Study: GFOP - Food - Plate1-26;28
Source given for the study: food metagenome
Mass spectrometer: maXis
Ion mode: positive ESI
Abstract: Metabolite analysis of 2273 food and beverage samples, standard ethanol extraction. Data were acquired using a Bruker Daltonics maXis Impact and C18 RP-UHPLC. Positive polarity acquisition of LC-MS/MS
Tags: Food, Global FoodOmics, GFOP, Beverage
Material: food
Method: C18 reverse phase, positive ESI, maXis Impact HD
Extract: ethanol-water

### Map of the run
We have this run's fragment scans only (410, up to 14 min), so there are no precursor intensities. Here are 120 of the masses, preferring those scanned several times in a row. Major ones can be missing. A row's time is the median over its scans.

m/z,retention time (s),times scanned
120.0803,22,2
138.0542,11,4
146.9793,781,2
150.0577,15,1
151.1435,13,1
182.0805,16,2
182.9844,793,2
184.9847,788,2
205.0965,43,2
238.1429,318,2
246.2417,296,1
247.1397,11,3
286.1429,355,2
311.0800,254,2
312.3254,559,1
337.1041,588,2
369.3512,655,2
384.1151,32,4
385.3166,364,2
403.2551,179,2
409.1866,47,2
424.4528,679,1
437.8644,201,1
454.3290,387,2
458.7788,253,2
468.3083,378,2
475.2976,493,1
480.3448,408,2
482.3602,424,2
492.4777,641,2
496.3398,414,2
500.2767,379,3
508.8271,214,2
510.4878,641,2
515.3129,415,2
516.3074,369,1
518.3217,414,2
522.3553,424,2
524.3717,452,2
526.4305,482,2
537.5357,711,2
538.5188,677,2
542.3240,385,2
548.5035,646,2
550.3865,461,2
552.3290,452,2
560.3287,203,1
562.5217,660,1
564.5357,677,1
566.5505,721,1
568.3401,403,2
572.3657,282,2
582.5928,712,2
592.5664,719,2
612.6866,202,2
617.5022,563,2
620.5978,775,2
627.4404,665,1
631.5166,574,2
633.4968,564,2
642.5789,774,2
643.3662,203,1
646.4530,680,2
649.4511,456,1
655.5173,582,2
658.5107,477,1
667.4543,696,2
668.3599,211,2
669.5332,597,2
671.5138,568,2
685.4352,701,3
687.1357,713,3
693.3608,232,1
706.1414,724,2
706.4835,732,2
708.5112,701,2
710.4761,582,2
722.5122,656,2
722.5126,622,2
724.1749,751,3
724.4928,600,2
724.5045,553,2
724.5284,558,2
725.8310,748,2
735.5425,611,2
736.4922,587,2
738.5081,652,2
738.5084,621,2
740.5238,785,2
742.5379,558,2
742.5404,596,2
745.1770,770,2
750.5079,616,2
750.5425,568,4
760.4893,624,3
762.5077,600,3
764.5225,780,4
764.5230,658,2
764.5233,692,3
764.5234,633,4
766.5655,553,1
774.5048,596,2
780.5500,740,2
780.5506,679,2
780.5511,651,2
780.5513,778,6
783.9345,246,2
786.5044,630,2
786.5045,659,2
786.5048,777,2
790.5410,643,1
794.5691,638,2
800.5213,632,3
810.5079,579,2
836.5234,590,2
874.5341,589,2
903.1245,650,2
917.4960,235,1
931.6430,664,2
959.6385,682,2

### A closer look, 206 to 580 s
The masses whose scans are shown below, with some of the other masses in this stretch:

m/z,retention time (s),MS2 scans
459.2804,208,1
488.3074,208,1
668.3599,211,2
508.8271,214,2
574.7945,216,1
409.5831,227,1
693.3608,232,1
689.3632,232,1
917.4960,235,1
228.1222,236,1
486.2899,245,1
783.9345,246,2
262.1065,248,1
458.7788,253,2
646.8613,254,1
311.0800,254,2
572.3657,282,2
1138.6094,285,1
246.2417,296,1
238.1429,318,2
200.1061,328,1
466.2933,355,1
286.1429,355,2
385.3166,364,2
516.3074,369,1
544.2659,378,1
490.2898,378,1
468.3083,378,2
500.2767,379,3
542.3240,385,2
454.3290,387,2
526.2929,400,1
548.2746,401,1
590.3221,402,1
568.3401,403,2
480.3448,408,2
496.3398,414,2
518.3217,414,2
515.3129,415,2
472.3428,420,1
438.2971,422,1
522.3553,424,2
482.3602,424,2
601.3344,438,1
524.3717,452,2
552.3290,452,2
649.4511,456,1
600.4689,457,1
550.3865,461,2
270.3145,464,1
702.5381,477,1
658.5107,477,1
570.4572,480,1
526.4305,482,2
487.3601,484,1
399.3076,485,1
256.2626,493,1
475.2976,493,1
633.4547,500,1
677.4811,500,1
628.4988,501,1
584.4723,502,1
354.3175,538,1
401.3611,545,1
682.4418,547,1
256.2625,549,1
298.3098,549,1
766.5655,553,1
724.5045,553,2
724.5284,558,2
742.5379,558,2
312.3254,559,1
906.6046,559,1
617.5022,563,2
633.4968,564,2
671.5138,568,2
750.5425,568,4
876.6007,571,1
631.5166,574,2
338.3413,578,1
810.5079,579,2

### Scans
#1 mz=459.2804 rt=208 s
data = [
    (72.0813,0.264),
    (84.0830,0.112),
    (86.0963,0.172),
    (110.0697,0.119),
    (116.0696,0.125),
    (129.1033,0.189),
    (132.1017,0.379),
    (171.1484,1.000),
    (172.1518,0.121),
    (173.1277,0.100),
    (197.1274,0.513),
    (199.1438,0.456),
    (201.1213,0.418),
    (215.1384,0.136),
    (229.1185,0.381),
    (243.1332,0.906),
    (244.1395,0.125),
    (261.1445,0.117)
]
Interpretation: C21H39N4O7+; most likely C21H38N4O7 as [M+H]+. No structure assigned.
Chance of each structure for C21H38N4O7 [M+H]+:
  CC(C)CC(NC(=O)C(CCC(=O)O)NC(=O)C(NC(=O)C(N)C(C)C)C(C)C)C(=O)O (in silico), p=0.13
  CCC(C)C(NC(=O)C(CCC(=O)O)NC(=O)C(NC(=O)C(N)C(C)C)C(C)C)C(=O)O (in silico), p=0.03
  something else, p=0.84
Assigned peaks:
  261.1445 C11H21N2O5+
  243.1332 C11H19N2O4+
  229.1185 C10H17N2O4+
  215.1384 C10H19N2O3+
  201.1213 C9H17N2O3+
  199.1438 C10H19N2O2+
  197.1274 C10H17N2O2+
  173.1277 C8H17N2O2+
  171.1484 C9H19N2O+
  132.1017 C6H14NO2+
  116.0696 C5H10NO2+
  110.0697 C5H8N3+
  86.0963 C5H12N+
  72.0813 C4H10N+

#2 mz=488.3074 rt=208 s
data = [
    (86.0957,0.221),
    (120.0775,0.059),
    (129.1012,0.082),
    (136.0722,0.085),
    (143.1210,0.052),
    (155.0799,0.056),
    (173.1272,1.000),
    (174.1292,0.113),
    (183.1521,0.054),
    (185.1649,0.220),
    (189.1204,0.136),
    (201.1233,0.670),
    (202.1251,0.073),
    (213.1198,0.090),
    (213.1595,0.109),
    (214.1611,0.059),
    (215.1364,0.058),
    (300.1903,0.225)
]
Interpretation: C22H42N5O7+; most likely C22H41N5O7 as [M+H]+. No structure assigned.
Assigned peaks:
  300.1903 C14H26N3O4+
  213.1595 C11H21N2O2+
  201.1233 C9H17N2O3+
  185.1649 C10H21N2O+
  173.1272 C8H17N2O2+
  155.0799 C7H11N2O2+
  129.1012 C6H13N2O+
  86.0957 C5H12N+

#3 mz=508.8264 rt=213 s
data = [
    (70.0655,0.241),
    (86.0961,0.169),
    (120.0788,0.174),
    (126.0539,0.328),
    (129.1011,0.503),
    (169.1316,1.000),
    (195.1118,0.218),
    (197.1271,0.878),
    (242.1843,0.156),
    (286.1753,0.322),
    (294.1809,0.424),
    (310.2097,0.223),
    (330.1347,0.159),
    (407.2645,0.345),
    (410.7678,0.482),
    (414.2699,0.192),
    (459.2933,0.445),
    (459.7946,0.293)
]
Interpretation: Fragments with one fitting formula: 86.0961 C5H12N+, 70.0655 C4H8N+. Commonly read as 86.0961 (leucine or isoleucine immonium), 70.0655 (proline immonium), though other structures fit. No confident formula. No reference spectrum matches.

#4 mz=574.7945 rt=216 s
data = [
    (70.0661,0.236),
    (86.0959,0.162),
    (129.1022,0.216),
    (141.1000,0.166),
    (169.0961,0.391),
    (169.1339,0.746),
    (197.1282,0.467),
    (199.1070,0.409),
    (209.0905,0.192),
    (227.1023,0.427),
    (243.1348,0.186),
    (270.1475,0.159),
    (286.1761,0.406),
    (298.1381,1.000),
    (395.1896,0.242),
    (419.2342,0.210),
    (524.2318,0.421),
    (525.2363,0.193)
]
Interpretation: Fragments with one fitting formula: 129.1022 C6H13N2O+, 86.0959 C5H12N+. Commonly read as 86.0959 (leucine or isoleucine immonium), though other structures fit. No confident formula. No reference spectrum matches.

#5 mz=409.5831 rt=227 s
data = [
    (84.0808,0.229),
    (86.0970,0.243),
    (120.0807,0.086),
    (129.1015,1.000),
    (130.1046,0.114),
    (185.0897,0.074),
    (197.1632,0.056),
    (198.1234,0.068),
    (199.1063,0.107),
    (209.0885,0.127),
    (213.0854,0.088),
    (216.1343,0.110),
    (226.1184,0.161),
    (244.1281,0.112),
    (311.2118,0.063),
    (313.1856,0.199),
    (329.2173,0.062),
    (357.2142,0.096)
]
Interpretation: Fragments with one fitting formula: 120.0807 C8H10N+, 84.0808 C5H10N+. Commonly read as 84.0808 (lysine or pipecolate immonium), though other structures fit. No confident formula. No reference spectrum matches.

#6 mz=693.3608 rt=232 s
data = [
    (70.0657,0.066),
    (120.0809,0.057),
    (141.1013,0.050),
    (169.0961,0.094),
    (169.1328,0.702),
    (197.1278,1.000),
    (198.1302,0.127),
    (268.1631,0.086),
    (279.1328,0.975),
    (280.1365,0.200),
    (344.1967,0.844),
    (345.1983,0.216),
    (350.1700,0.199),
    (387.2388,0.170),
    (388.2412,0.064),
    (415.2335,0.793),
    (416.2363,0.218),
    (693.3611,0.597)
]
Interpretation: Fragments with one fitting formula: 120.0809 C8H10N+, 70.0657 C4H8N+. No confident formula. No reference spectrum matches.

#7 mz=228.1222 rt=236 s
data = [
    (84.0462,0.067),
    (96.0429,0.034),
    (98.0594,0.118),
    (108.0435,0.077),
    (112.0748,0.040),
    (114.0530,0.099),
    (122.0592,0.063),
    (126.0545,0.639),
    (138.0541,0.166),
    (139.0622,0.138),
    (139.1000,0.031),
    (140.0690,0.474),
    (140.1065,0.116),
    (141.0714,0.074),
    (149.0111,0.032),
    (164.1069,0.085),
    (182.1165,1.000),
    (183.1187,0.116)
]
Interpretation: C11H18NO4+; most likely C11H17NO4 as [M+H]+. No structure assigned. Likely class: Carboxylic acids and derivatives.
Assigned peaks:
  182.1165 C10H16NO2+ (CH2O2 lost)
  164.1069 C10H14NO+ (CH2O2 + H2O lost)
  140.1065 C8H14NO+ (C3H4O3 lost)
  140.0690 C7H10NO2+ (C4H8O2 lost)
  139.0622 C7H9NO2+•
  138.0541 C7H8NO2+ (C4H10O2 lost)
  126.0545 C6H8NO2+
  122.0592 C7H8NO+
  112.0748 C6H10NO+
  108.0435 C6H6NO+
  98.0594 C5H8NO+

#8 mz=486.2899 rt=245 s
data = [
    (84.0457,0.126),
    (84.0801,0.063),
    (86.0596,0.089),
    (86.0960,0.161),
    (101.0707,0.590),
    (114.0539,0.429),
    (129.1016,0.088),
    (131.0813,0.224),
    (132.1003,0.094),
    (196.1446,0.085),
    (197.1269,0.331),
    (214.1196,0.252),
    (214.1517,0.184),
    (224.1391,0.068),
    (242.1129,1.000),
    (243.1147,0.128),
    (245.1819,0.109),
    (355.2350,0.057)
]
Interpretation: C22H40N5O7+; most likely C22H39N5O7 as [M+H]+. No structure assigned. Likely class: Carboxylic acids and derivatives.
Assigned peaks:
  242.1129 C10H16N3O4+
  224.1391 C11H18N3O2+
  197.1269 C10H17N2O2+
  132.1003 C6H14NO2+
  131.0813 C5H11N2O2+
  129.1016 C6H13N2O+
  114.0539 C5H8NO2+
  101.0707 C4H9N2O+
  86.0960 C5H12N+
  86.0596 C4H8NO+
  84.0801 C5H10N+

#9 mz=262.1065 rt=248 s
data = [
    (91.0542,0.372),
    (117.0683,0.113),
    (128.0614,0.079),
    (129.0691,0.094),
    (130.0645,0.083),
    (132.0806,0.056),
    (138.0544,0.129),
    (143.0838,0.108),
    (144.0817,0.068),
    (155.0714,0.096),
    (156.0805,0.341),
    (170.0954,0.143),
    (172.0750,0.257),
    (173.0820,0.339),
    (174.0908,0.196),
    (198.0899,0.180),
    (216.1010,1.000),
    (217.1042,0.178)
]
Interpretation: C14H16NO4+; most likely C14H15NO4 as [M+H]+. No structure assigned.
Assigned peaks:
  216.1010 C13H14NO2+ (CH2O2 lost)
  198.0899 C13H12NO+ (CH2O2 + H2O lost)
  174.0908 C11H12NO+ (C3H4O3 lost)
  173.0820 C11H11NO+•
  172.0750 C11H10NO+ (C3H6O3 lost)
  170.0954 C12H12N+ (C2H4O4 lost)
  156.0805 C11H10N+
  138.0544 C7H8NO2+
  132.0806 C9H10N+
  130.0645 C9H8N+
  129.0691 C10H9+
  117.0683 C9H9+
  91.0542 C7H7+

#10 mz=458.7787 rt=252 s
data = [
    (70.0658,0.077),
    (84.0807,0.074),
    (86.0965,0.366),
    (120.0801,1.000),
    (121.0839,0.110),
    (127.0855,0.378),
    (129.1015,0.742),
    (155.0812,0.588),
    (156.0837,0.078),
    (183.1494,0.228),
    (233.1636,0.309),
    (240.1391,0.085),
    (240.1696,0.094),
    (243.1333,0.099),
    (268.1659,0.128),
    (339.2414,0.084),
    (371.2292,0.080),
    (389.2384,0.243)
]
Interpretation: Fragments with one fitting formula: 120.0801 C8H10N+, 86.0965 C5H12N+, 84.0807 C5H10N+. Commonly read as 120.0801 (phenylalanine immonium), 86.0965 (leucine or isoleucine immonium), though other structures fit. No confident formula. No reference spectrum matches.

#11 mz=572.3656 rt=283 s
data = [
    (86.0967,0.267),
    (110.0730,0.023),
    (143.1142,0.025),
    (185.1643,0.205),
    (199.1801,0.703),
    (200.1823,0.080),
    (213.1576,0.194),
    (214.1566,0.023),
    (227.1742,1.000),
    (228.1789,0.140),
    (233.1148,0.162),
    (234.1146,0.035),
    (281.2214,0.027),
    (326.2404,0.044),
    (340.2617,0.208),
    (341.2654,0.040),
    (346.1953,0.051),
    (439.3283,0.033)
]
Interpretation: C27H50N5O8+; most likely C27H49N5O8 as [M+H]+. No structure assigned. Likely class: Carboxylic acids and derivatives.
Assigned peaks:
  346.1953 C15H28N3O6+
  326.2404 C17H32N3O3+
  227.1742 C12H23N2O2+
  199.1801 C11H23N2O+
  185.1643 C10H21N2O+
  86.0967 C5H12N+

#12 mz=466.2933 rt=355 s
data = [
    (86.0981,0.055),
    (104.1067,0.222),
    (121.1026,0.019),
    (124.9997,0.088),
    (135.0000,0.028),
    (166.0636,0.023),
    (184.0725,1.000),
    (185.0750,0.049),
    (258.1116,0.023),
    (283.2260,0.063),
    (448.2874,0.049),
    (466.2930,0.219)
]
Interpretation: Fragments are those of a lysophosphatidylcholine. Mass fits LPC 14:1, C22H44NO7P, as [M+H]+. The chain is known only by its carbons and double bonds.
Assigned peaks:
  466.2930 C22H45NO7P+ (precursor)
  283.2260 C17H31O3+
  184.0725 C5H15NO4P+
  124.9997 C2H6O4P+
  104.1067 C5H14NO+

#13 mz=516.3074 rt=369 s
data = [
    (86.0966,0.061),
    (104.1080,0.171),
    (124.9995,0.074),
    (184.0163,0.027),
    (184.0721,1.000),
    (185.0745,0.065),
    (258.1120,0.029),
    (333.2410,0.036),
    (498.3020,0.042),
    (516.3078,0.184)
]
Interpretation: A weak lead: LPC 18:4, C26H46NO7P, [M+H]+.
Assigned peaks:
  516.3078 C26H47NO7P+ (precursor)
  184.0721 C5H15NO4P+
  124.9995 C2H6O4P+
  86.0966 C5H12N+

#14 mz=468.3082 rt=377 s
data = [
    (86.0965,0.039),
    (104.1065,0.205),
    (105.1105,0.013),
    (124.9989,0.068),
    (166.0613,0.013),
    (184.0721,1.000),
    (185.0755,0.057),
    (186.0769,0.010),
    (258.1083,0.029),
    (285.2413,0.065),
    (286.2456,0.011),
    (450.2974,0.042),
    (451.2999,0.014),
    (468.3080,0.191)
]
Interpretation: [M+H]+ of LPC 14:0, C22H46NO7P (rule-based lipid annotation). Branching and the place of the chain on the backbone are not determined.
Assigned peaks:
  468.3080 C22H47NO7P+ (precursor)
  450.2974 C22H45NO6P+ (H2O lost)
  285.2413 C17H33O3+
  184.0721 C5H15NO4P+
  124.9989 C2H6O4P+
  104.1065 C5H14NO+

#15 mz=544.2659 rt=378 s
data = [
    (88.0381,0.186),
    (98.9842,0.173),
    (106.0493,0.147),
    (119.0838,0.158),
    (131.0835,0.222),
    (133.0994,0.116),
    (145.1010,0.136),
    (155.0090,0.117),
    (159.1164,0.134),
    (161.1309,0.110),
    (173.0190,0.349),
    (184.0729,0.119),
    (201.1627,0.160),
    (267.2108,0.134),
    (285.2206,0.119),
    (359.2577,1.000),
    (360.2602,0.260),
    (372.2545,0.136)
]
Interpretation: A weak lead: LPS 20:5, C26H42NO9P, [M+H]+.
Assigned peaks:
  359.2577 C23H35O3+
  285.2206 C20H29O+
  267.2108 C20H27+
  201.1627 C15H21+
  184.0729 C5H15NO4P+
  161.1309 C12H17+
  159.1164 C12H15+
  155.0090 C3H8O5P+
  145.1010 C11H13+
  106.0493 C3H8NO3+
  98.9842 H4O4P+
  88.0381 C3H6NO2+

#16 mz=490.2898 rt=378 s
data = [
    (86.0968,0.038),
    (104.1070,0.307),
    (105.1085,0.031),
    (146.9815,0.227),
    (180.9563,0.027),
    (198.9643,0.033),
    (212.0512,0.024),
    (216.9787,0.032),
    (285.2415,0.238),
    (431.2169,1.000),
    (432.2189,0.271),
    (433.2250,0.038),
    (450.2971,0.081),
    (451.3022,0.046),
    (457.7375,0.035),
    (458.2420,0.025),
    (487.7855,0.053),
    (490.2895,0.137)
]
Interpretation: Appears at about the same time as scan 14, and together they fit one molecule, C22H46NO7P, as [M+H]+ there and [M+Na]+ here. Tentative: LPC 14:0 (C22H46NO7P, [M+Na]+). Compound class: lysophosphatidylcholine.
Assigned peaks:
  490.2895 C22H46NNaO7P+ (precursor)
  431.2169 C19H37NaO7P+ (C3H9N lost)
  285.2415 C17H33O3+
  146.9815 C2H5NaO4P+
  104.1070 C5H14NO+
  86.0968 C5H12N+

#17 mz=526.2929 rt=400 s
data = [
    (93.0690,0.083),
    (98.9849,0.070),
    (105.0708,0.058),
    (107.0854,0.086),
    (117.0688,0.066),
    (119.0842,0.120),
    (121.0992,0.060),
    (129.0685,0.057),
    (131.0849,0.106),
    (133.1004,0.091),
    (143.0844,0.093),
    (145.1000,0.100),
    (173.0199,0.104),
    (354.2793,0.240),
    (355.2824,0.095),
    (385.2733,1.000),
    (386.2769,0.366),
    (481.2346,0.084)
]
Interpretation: Level 3: LPE 22:6 | C27H44NO7P | [M+H]+. Double-bond position and branching are not determined.
Assigned peaks:
  481.2346 C25H38O7P+ (C2H7N lost)
  385.2733 C25H37O3+
  354.2793 C24H36NO+
  173.0199 C3H10O6P+
  145.1000 C11H13+
  143.0844 C11H11+
  133.1004 C10H13+
  131.0849 C10H11+
  129.0685 C10H9+
  119.0842 C9H11+
  117.0688 C9H9+
  107.0854 C8H11+
  93.0690 C7H9+

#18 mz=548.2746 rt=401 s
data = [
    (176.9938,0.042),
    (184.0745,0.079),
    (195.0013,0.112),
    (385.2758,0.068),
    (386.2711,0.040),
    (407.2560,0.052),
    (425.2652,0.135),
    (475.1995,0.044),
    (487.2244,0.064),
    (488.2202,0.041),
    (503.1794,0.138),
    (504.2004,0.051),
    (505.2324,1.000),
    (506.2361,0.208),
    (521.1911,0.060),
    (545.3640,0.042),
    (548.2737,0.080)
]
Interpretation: Elutes with scan 17, and together they fit one molecule, C27H44NO7P, as [M+H]+ there and [M+Na]+ here. The ion is then C27H44NNaO7P+.
Assigned peaks:
  548.2737 C27H44NNaO7P+ (precursor)
  505.2324 C25H39NaO7P+ (C2H5N lost)
  195.0013 C3H9NaO6P+

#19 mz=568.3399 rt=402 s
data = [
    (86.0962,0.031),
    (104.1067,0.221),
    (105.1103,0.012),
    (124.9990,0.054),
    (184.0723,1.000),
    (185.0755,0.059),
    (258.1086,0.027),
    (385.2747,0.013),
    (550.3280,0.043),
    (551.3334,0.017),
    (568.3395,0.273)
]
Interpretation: Fragments are those of a lysophosphatidylcholine. Mass fits LPC 22:6, C30H50NO7P, as [M+H]+.
Assigned peaks:
  568.3395 C30H51NO7P+ (precursor)
  550.3280 C30H49NO6P+ (H2O lost)
  184.0723 C5H15NO4P+
  124.9990 C2H6O4P+
  104.1067 C5H14NO+

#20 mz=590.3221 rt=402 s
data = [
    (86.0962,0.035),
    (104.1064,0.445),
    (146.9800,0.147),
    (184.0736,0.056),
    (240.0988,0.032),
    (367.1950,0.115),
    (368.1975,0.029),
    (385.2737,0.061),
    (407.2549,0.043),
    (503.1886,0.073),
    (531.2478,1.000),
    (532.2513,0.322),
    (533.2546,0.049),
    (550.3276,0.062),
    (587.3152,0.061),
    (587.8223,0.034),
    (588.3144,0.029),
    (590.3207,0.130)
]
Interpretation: Elutes with scan 19, and the two masses fit one molecule, C30H50NO7P, as [M+H]+ there and [M+Na]+ here. A weak lead: LPC 22:6, C30H50NO7P, [M+Na]+.
Assigned peaks:
  550.3276 C30H49NO6P+ (HNaO lost)
  531.2478 C27H41NaO7P+ (C3H9N lost)
  146.9800 C2H5NaO4P+
  104.1064 C5H14NO+

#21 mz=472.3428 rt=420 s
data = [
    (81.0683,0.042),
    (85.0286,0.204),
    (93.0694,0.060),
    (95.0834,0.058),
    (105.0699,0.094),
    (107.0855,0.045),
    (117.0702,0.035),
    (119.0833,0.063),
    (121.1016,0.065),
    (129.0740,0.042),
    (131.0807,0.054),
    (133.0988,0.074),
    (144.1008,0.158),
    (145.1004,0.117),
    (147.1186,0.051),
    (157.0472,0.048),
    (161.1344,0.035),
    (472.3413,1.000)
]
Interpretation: The ion is C29H46NO4+.
Assigned peaks:
  472.3413 C29H46NO4+ (precursor)
  145.1004 C11H13+
  144.1008 C7H14NO2+
  117.0702 C9H9+
  107.0855 C8H11+
  105.0699 C8H9+
  93.0694 C7H9+
  85.0286 C4H5O2+

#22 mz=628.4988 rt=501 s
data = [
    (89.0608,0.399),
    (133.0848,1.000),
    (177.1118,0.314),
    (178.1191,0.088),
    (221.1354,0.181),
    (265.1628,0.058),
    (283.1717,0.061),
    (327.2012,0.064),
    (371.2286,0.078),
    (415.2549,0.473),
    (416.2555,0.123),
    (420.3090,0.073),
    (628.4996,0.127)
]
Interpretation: C32H70NO10+; most likely C32H66O10 as [M+NH4]+. No structure assigned. Likely class: Organooxygen compounds.
Chance of each structure for C32H66O10 [M+NH4]+:
  CCCCCCCCCCCCCCOCCOCCOCCOCCOCCOCCOCCOCCOCCO, p=0.29
  CCCCCCCCCCCCC(C)OCCOCCOCCOCCOCCOCCOCCOCCOCCO (in silico), p=0.04
  something else, p=0.67
Assigned peaks:
  628.4996 C32H70NO10+ (precursor)
  327.2012 C14H31O8+
  265.1628 C12H25O6+
  177.1118 C8H17O4+
  133.0848 C6H13O3+

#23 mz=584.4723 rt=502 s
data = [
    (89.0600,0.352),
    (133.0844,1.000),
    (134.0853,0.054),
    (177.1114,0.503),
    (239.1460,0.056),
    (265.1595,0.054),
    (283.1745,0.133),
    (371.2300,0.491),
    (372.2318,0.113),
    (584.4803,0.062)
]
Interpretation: Tentatively CCCCCCCCCCCCCCOCCOCCOCCOCCOCCOCCOCCOCCO or a related isomer (C30H62O9, [M+NH4]+). Likely class: Organooxygen compounds.
Assigned peaks:
  283.1745 C12H27O7+
  177.1114 C8H17O4+
  133.0844 C6H13O3+
  89.0600 C4H9O2+

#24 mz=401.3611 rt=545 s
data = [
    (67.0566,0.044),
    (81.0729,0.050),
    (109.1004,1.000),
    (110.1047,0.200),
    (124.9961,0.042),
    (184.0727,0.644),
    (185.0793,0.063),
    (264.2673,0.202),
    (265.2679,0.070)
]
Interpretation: Fragments with one fitting formula: 109.1004 C8H13+. Formula candidates: C24H49O4+, score 0.43. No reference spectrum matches.

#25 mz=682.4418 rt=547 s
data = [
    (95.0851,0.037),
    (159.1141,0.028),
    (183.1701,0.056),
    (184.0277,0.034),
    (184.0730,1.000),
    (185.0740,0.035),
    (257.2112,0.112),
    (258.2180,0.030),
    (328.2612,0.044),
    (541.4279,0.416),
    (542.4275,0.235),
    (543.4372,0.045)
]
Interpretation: Ion formula probably C37H65NO8P+. Likely class: Glycerophospholipids.
Assigned peaks:
  543.4372 C35H59O4+
  542.4275 C31H61NO4P+
  328.2612 C22H34NO+
  257.2112 C15H29O3+
  184.0730 C5H15NO4P+

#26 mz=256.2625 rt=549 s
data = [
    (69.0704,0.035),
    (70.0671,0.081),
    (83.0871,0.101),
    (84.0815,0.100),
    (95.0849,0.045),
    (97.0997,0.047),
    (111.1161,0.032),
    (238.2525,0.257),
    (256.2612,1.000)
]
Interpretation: C16H34NO+; most likely C16H33NO as [M+H]+. No structure assigned. A better scan would help confirm this.
Assigned peaks:
  256.2612 C16H34NO+ (precursor)
  238.2525 C16H32N+ (H2O lost)
  111.1161 C8H15+
  95.0849 C7H11+
  69.0704 C5H9+

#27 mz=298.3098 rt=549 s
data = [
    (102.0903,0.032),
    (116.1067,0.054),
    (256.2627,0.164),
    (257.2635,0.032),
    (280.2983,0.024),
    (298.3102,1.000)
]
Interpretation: Tentatively N-ethylheptadecanamide, CCCCCCCCCCCCCCCCC(=O)NCC or a related isomer (C19H39NO, [M+H]+). Likely class: Fatty Acyls.
Assigned peaks:
  298.3102 C19H40NO+ (precursor)
  280.2983 C19H38N+ (H2O lost)
  256.2627 C16H34NO+ (C3H6 lost)
  116.1067 C6H14NO+
  102.0903 C5H12NO+

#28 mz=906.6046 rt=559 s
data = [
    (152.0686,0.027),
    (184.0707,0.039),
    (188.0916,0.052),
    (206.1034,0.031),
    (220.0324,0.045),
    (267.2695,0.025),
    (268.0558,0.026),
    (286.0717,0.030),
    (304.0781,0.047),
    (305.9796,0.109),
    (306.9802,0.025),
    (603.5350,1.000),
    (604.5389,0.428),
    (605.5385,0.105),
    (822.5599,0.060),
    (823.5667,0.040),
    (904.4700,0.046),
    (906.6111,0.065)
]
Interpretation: Tentatively CCCCCC=CCC=CCCCCCCCC(=O)OC(COC(=O)CCCCCCCCCCCCCCCCC)COP(=O)(O)OCCNCC1(O)OCC(O)C(O)C1O or a related isomer (C47H88NO13P, [M+H]+). Likely class: Glycerophospholipids.
Chance of each structure for C47H88NO13P [M+H]+:
  CCCCCC=CCC=CCCCCCCCC(=O)OC(COC(=O)CCCCCCCCCCCCCCCCC)COP(=O)(O)OCCNCC1(O)OCC(O)C(O)C1O, p=0.29
  something else, p=0.71
Assigned peaks:
  906.6111 C47H89NO13P+ (precursor)
  822.5599 C46H81NO9P+
  603.5350 C39H71O4+
  304.0781 C8H19NO9P+
  188.0916 C8H14NO4+

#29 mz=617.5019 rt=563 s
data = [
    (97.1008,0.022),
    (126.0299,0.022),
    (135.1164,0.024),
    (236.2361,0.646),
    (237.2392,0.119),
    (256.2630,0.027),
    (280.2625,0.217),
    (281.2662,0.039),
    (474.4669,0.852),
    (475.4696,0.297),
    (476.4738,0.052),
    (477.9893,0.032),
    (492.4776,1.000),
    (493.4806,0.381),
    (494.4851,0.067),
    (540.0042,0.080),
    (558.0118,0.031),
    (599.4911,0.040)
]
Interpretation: C34H70N2O5P+; most likely C34H69N2O5P as [M+H]+. No structure assigned. Likely class: Sphingolipids.
Chance of each structure for C34H69N2O5P [M+H]+:
  CCCCCCCCCCCC=CC(O)C(COP(=O)(O)CCN)NC(=O)CCCCCCCCCCCCCCC (in silico), p=0.22
  something else, p=0.78
Assigned peaks:
  599.4911 C34H68N2O4P+ (H2O lost)
  492.4776 C32H62NO2+
  474.4669 C32H60NO+
  280.2625 C18H34NO+
  236.2361 C16H30N+

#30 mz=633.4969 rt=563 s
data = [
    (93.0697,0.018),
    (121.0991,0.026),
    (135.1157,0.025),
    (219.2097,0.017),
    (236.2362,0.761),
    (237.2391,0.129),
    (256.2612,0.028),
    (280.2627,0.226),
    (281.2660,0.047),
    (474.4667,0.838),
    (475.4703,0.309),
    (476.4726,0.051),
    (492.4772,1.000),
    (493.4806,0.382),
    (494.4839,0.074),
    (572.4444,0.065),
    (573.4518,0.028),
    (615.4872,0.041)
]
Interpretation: Likely the lipid PE-Cer 32:1;O2 (C34H69N2O6P, [M+H]+).
Assigned peaks:
  492.4772 C32H62NO2+
  474.4667 C32H60NO+
  280.2627 C18H34NO+
  236.2362 C16H30N+

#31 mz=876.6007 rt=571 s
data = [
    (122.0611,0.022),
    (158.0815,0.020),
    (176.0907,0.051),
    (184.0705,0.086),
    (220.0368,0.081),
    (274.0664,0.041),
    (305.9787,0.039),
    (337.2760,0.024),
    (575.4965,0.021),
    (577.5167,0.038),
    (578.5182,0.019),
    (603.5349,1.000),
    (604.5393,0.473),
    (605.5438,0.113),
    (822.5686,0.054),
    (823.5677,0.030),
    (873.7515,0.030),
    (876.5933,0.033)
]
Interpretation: Ion formula probably C46H87NO12P+.
Assigned peaks:
  876.5933 C46H87NO12P+ (precursor)
  603.5349 C39H71O4+
  274.0664 C7H17NO8P+
  220.0368 C7H11NO5P+
  176.0907 C7H14NO4+

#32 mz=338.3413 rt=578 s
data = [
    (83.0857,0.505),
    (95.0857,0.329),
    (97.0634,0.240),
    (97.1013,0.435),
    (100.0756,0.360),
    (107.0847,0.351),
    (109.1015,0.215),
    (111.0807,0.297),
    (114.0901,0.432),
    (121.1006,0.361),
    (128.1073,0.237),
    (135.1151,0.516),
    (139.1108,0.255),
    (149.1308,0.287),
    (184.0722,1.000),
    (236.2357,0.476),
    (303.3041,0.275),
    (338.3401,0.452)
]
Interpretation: Precursor loses H2O + NH3 to 303.3041. Fragments with one fitting formula: 121.1006 C9H13+, 111.0807 C7H11O+, 109.1015 C8H13+, 107.0847 C8H11+, 100.0756 C5H10NO+, 97.1013 C7H13+, 95.0857 C7H11+, 83.0857 C6H11+. No confident formula. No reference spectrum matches.

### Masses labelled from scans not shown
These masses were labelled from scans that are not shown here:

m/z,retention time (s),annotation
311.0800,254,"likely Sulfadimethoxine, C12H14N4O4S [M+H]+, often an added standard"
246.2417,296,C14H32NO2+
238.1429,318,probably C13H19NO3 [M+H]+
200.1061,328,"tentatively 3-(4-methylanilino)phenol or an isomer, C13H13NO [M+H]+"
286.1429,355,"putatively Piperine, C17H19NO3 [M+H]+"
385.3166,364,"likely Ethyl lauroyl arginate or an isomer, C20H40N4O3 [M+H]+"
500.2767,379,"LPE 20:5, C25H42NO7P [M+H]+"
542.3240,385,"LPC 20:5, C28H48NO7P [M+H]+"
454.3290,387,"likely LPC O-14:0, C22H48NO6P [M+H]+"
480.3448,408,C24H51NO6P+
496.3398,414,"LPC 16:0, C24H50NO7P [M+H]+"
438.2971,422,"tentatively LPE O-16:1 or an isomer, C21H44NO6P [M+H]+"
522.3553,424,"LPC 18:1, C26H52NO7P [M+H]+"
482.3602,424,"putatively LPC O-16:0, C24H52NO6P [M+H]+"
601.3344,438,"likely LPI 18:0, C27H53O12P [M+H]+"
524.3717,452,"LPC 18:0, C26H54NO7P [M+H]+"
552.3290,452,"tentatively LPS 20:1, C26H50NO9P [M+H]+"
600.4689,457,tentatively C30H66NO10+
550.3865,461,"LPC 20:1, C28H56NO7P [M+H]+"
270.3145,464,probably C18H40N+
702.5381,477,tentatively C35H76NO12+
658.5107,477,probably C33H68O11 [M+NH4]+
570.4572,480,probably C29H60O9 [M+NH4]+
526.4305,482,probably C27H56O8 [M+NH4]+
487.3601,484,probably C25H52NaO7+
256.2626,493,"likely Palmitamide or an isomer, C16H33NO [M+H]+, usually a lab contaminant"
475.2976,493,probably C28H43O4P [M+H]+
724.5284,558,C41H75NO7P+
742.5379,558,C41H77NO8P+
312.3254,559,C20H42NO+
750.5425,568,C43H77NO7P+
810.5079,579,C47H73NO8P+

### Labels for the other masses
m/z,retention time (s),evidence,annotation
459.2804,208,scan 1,probably C21H38N4O7 [M+H]+
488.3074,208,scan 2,probably C22H41N5O7 [M+H]+
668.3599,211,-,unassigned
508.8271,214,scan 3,unassigned
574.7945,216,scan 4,unassigned
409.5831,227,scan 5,unassigned
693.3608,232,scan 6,unassigned
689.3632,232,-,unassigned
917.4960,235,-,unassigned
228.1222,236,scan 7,probably C11H17NO4 [M+H]+
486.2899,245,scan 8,probably C22H39N5O7 [M+H]+
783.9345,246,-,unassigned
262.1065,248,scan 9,probably C14H15NO4 [M+H]+
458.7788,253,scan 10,unassigned
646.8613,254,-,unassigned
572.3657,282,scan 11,probably C27H49N5O8 [M+H]+
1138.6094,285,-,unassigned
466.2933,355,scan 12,"LPC 14:1, C22H44NO7P [M+H]+"
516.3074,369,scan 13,"tentatively LPC 18:4, C26H46NO7P [M+H]+"
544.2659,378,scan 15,"tentatively LPS 20:5, C26H42NO9P [M+H]+"
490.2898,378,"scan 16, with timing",probably [M+Na]+ of the molecule that gives 468.3083 (LPC 14:0)
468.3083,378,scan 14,"LPC 14:0, C22H46NO7P [M+H]+"
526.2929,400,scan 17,"LPE 22:6, C27H44NO7P [M+H]+"
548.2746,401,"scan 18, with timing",probably [M+Na]+ of the molecule that gives 526.2929 (LPE 22:6)
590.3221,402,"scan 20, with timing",probably [M+Na]+ of the molecule that gives 568.3401 (LPC 22:6)
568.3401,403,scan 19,"LPC 22:6, C30H50NO7P [M+H]+"
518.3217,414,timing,probably [M+Na]+ of the molecule that gives 496.3398 (LPC 16:0)
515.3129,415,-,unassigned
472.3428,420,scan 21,C29H46NO4+
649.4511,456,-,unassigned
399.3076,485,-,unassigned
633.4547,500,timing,probably [M+Na]+ of the molecule that gives 628.4988 (C32H66O10)
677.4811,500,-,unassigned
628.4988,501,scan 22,probably C32H66O10 [M+NH4]+
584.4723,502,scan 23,"tentatively CCCCCCCCCCCCCCOCCOCCOCCOCCOCCOCCOCCOCCO or an isomer, C30H62O9 [M+NH4]+, usually a lab contaminant"
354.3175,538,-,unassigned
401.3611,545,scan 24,unassigned
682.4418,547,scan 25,tentatively C37H65NO8P+
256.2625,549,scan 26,probably C16H33NO [M+H]+
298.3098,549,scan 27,"tentatively N-ethylheptadecanamide or an isomer, C19H39NO [M+H]+, usually a lab contaminant"
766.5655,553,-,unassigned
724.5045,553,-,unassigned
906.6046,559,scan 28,"tentatively CCCCCC=CCC=CCCCCCCCC(=O)OC(COC(=O)CCCCCCCCCCCCCCCCC)COP(=O)(O)OCCNCC1(O)OCC(O)C(O)C1O or an isomer, C47H88NO13P [M+H]+"
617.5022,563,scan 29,probably C34H69N2O5P [M+H]+
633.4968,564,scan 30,"likely PE-Cer 32:1;O2, C34H69N2O6P [M+H]+"
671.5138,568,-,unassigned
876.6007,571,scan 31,tentatively C46H87NO12P+
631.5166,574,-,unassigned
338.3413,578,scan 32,unassigned

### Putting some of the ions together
- At 378 s, 2 masses probably come from one molecule, LPC 14:0 (C22H46NO7P): 468.3083 [M+H]+ and 490.2898 [M+Na]+.
- At 400 s, 2 masses probably come from one molecule, LPE 22:6 (C27H44NO7P): 526.2929 [M+H]+ and 548.2746 [M+Na]+.
- At 403 s, 2 masses probably come from one molecule, LPC 22:6 (C30H50NO7P): 568.3401 [M+H]+ and 590.3221 [M+Na]+.
- At 414 s, 2 masses probably come from one molecule, LPC 16:0 (C24H50NO7P): 496.3398 [M+H]+ and 518.3217 [M+Na]+.
- At 501 s, 2 masses probably come from one molecule, C32H66O10: 628.4988 [M+NH4]+ and 633.4547 [M+Na]+.